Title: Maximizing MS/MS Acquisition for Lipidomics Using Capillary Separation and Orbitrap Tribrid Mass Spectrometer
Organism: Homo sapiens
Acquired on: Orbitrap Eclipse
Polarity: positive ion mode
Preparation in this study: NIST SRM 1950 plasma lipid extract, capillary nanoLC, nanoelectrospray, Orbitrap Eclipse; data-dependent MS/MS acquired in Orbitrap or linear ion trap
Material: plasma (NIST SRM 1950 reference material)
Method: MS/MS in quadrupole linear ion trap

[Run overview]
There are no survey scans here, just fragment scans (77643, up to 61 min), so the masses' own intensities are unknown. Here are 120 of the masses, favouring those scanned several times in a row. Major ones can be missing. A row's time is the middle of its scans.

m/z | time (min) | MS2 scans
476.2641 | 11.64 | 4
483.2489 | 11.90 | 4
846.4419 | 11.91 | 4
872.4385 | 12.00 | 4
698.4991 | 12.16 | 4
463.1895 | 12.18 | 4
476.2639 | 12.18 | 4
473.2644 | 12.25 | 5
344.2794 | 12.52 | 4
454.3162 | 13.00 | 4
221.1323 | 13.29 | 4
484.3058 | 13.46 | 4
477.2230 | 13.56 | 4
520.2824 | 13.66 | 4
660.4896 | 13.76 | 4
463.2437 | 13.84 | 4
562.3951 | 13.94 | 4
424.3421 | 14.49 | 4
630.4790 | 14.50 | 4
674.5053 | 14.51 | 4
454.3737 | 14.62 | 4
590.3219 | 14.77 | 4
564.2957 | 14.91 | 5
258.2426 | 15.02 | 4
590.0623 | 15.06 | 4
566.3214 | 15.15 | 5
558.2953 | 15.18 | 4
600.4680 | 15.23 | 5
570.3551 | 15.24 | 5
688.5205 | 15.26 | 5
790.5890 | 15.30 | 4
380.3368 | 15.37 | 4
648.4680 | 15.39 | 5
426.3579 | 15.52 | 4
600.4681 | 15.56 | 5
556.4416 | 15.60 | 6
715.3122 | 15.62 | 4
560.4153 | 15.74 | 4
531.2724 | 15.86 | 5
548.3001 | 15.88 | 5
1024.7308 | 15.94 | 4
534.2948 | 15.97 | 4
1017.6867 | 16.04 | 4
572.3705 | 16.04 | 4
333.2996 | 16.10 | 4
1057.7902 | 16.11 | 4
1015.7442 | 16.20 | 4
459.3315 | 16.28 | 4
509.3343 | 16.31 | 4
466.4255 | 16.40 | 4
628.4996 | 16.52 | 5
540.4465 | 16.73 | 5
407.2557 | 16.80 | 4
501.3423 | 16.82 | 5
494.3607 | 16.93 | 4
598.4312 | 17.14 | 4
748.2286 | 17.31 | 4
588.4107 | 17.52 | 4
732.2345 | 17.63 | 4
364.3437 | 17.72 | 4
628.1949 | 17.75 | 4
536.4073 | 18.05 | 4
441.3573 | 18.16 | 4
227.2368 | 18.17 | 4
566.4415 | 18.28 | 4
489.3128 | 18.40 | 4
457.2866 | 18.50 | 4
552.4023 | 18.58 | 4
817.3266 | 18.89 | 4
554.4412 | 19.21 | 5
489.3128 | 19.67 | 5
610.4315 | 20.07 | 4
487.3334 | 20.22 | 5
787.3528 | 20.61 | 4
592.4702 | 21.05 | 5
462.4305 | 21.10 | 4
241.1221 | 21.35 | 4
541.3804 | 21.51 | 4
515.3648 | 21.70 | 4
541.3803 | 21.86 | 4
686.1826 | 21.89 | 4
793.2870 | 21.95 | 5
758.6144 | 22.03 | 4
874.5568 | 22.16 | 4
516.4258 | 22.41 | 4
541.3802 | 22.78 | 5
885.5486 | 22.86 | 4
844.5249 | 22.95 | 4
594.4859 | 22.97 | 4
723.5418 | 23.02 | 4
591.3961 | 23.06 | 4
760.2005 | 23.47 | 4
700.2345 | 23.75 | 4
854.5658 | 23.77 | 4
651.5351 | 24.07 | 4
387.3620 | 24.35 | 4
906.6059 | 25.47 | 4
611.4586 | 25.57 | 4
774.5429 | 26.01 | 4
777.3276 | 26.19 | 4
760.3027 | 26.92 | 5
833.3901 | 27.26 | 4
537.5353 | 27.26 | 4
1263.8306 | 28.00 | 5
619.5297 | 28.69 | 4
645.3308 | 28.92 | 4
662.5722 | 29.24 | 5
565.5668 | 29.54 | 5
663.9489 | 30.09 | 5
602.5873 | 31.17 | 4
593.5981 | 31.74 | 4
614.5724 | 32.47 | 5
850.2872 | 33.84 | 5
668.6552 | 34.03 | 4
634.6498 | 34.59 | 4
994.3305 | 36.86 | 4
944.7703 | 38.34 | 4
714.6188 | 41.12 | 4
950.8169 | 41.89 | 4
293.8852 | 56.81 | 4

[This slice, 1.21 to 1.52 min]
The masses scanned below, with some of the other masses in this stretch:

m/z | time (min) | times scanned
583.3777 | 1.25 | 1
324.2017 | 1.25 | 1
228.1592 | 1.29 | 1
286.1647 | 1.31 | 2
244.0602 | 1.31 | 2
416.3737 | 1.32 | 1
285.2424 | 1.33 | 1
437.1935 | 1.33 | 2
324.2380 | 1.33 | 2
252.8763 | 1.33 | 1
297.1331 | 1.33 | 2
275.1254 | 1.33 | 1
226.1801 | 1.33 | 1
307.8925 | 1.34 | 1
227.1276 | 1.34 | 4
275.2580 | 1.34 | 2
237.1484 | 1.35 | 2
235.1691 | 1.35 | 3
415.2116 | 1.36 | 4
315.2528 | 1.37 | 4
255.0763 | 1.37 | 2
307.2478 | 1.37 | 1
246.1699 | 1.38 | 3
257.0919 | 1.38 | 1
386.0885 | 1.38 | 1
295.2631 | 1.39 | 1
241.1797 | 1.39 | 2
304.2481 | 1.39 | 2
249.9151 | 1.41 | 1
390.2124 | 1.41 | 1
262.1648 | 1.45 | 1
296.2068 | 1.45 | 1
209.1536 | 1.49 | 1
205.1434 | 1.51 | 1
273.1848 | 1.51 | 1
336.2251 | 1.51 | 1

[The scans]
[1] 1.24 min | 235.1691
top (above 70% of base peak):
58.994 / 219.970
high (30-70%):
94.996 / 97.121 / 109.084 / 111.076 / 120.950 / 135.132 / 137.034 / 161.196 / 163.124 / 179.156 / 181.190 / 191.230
Tentative composition C15H23O2+. Much of the strong signal is not assigned to this ion.

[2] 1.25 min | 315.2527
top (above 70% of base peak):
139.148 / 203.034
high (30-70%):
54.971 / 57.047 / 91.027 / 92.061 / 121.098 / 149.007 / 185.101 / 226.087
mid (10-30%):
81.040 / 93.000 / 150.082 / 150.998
Tentative composition C18H35O4+. Much of the strong signal is not assigned to this ion.

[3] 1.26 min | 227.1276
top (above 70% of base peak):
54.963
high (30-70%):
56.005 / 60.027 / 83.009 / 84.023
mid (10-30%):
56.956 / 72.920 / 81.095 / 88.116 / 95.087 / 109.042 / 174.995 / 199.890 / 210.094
Composition C12H19O4+; not identified further. This scan alone may not settle the call. Much of the strong signal is not assigned to this ion.

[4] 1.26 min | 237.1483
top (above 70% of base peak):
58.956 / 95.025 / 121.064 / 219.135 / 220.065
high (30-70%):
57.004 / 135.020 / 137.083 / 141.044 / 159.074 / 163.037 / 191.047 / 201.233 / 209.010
Tentative composition C14H21O3+. Much of the strong signal is not assigned to this ion.

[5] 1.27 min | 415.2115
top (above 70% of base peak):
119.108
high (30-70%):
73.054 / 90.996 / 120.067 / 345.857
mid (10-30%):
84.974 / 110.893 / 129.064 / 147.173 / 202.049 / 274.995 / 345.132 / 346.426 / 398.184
Tentative composition C24H31O6+. This scan alone may not settle the call. Much of the strong signal is not assigned to this ion.

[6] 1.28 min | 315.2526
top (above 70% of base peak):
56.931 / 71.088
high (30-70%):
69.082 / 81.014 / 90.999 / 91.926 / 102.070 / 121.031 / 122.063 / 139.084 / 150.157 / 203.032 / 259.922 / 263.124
Tentative composition C18H35O4+. This scan alone may not settle the call. Much of the strong signal is not assigned to this ion.

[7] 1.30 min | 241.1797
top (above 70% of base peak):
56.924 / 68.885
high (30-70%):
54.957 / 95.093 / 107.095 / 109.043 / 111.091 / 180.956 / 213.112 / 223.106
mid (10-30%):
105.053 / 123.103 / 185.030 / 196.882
Formula: undetermined. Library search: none.

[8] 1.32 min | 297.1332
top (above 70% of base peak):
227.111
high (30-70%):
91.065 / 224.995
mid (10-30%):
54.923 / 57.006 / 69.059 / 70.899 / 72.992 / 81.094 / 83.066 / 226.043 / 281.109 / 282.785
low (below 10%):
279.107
Formula: undetermined. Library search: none.

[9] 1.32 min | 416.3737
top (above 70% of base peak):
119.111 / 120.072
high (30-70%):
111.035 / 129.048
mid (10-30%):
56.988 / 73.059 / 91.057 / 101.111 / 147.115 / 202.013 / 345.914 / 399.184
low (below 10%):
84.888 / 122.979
Tentative composition C24H50NO4+. Much of the strong signal is not assigned to this ion.

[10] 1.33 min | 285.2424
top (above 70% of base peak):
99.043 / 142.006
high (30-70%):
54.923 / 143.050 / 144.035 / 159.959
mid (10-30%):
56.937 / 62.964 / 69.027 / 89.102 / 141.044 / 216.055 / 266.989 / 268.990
Tentative composition C17H33O3+. Much of the strong signal is not assigned to this ion.

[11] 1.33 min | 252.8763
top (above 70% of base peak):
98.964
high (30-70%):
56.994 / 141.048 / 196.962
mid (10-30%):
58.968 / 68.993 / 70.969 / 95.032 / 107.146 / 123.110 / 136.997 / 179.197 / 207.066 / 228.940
Formula: undetermined. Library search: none.

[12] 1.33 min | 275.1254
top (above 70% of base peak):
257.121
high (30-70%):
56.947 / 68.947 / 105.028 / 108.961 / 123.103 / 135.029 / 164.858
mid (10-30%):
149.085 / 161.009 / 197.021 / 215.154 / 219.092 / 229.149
Formula: undetermined. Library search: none.

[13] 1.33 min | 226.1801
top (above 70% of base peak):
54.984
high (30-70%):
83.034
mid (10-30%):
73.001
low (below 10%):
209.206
Tentative composition C13H24NO2+. Another ion of the same compound would help confirm this. Much of the strong signal is not assigned to this ion.

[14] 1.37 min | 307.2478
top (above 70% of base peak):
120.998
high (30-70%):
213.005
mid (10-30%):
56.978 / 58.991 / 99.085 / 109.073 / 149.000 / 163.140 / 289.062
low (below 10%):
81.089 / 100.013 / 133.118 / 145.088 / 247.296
Formula: undetermined. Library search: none.

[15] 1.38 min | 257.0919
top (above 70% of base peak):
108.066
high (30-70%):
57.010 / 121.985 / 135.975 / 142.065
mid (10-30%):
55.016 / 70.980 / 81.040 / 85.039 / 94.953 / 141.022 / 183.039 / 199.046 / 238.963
Formula: undetermined. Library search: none.

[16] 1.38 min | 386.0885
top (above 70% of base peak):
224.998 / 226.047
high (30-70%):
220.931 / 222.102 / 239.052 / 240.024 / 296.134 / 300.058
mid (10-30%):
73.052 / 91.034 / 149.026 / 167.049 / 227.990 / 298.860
Candidate ion formulas, none certain: C17H16ClF3N3O2+ 0.23; C16H16F3N3O3P+ 0.09. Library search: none.

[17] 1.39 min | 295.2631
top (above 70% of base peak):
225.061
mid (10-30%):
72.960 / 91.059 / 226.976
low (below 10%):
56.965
Tentative composition C19H35O2+. Another ion of the same compound would help confirm this. Much of the strong signal is not assigned to this ion.

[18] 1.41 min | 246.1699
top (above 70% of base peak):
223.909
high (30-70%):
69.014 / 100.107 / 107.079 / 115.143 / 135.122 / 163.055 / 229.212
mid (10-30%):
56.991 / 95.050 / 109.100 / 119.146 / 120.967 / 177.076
Tentative composition C12H24NO4+. Much of the strong signal is not assigned to this ion.

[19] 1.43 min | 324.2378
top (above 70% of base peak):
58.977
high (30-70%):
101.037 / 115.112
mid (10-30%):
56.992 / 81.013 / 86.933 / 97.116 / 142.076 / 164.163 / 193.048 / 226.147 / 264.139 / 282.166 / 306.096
Formula: undetermined. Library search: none.

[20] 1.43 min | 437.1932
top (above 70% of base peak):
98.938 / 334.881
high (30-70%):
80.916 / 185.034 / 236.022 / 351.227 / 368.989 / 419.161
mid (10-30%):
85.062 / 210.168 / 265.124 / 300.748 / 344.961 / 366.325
Tentative composition C24H30NaO6+. Another ion of the same compound would help confirm this.

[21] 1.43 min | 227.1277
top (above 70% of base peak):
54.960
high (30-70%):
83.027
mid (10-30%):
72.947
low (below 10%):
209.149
Tentative composition C12H19O4+. This scan alone may not settle the call. Much of the strong signal is not assigned to this ion.

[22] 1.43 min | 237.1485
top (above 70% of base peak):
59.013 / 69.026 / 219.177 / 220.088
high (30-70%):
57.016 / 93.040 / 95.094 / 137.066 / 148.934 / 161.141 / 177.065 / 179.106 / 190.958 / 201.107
Composition C14H21O3+; not identified further. Much of the strong signal is not assigned to this ion.

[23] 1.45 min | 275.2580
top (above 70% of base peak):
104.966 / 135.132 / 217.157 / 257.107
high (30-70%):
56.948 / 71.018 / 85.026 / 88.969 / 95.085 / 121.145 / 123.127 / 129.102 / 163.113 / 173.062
Formula: undetermined. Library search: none.

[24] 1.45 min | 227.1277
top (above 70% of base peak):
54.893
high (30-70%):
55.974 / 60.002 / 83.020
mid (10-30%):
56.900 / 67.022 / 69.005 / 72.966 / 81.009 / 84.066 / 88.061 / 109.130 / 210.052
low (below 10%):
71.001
Tentative composition C12H19O4+. This scan alone may not settle the call. Much of the strong signal is not assigned to this ion.

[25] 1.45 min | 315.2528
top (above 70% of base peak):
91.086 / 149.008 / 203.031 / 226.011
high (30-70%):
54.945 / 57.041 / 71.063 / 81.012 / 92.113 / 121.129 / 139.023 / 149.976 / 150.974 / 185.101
Tentative composition C18H35O4+. This scan alone may not settle the call. Much of the strong signal is not assigned to this ion.

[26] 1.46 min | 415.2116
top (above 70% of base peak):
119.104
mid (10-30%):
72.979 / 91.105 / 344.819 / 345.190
Tentative composition C24H31O6+. This scan alone may not settle the call. Much of the strong signal is not assigned to this ion.

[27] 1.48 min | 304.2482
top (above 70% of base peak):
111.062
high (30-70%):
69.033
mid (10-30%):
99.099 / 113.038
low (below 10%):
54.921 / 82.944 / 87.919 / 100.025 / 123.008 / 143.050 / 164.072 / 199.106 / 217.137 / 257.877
Formula: undetermined. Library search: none.

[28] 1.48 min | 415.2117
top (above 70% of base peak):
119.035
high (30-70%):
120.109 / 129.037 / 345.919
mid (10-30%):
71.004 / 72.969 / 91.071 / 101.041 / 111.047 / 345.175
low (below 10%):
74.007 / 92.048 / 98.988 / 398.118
Tentative composition C24H31O6+. This scan alone may not settle the call. Much of the strong signal is not assigned to this ion.

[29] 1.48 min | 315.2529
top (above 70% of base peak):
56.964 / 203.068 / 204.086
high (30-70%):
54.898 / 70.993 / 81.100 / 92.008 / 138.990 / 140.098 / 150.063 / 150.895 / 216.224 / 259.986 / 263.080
Tentative composition C18H35O4+. Much of the strong signal is not assigned to this ion.

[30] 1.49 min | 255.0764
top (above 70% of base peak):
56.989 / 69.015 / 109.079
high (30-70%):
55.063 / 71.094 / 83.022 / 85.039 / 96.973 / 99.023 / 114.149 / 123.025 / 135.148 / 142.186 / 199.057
Formula: undetermined. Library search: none.

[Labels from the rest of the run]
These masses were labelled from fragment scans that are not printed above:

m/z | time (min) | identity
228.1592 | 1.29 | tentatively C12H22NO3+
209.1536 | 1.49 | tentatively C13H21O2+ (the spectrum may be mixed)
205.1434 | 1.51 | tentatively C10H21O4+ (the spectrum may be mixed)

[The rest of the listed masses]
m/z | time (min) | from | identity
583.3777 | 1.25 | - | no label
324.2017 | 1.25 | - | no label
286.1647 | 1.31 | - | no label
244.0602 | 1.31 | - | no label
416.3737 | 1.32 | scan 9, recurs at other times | tentatively C24H50NO4+ (the spectrum may be mixed) (perhaps background, or a peak's tail)
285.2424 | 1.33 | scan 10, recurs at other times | tentatively C17H33O3+ (the spectrum may be mixed) (perhaps background, or a peak's tail)
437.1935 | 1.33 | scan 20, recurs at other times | tentatively C24H30NaO6+ (perhaps background, or a peak's tail)
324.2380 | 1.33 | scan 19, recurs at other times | no label (perhaps background, or a peak's tail)
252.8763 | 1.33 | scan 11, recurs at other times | no label (perhaps background, or a peak's tail)
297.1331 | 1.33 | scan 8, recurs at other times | no label (perhaps background, or a peak's tail)
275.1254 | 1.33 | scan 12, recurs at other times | no label (perhaps background, or a peak's tail)
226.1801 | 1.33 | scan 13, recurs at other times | tentatively C13H24NO2+ (the spectrum may be mixed) (perhaps background, or a peak's tail)
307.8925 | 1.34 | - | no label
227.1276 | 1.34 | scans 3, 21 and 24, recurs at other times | probably C12H19O4+ (the spectrum may be mixed) (perhaps background, or a peak's tail)
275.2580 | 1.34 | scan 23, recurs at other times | no label (perhaps background, or a peak's tail)
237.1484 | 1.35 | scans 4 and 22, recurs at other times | tentatively C14H21O3+ (the spectrum may be mixed) (perhaps background, or a peak's tail)
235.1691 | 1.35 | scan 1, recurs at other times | tentatively C15H23O2+ (the spectrum may be mixed) (perhaps background, or a peak's tail)
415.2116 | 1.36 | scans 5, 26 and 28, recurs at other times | tentatively C24H31O6+ (the spectrum may be mixed) (perhaps background, or a peak's tail)
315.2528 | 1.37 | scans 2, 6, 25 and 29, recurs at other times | tentatively C18H35O4+ (the spectrum may be mixed) (perhaps background, or a peak's tail)
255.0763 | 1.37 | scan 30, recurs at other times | no label (perhaps background, or a peak's tail)
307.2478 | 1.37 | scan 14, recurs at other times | no label (perhaps background, or a peak's tail)
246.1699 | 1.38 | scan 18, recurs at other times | tentatively C12H24NO4+ (the spectrum may be mixed) (perhaps background, or a peak's tail)
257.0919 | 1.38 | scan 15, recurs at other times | no label (perhaps background, or a peak's tail)
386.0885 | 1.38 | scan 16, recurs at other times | no label (perhaps background, or a peak's tail)
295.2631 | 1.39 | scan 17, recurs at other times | tentatively C19H35O2+ (the spectrum may be mixed) (perhaps background, or a peak's tail)
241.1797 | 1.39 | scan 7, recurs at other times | no label (perhaps background, or a peak's tail)
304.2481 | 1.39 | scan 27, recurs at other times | no label (perhaps background, or a peak's tail)
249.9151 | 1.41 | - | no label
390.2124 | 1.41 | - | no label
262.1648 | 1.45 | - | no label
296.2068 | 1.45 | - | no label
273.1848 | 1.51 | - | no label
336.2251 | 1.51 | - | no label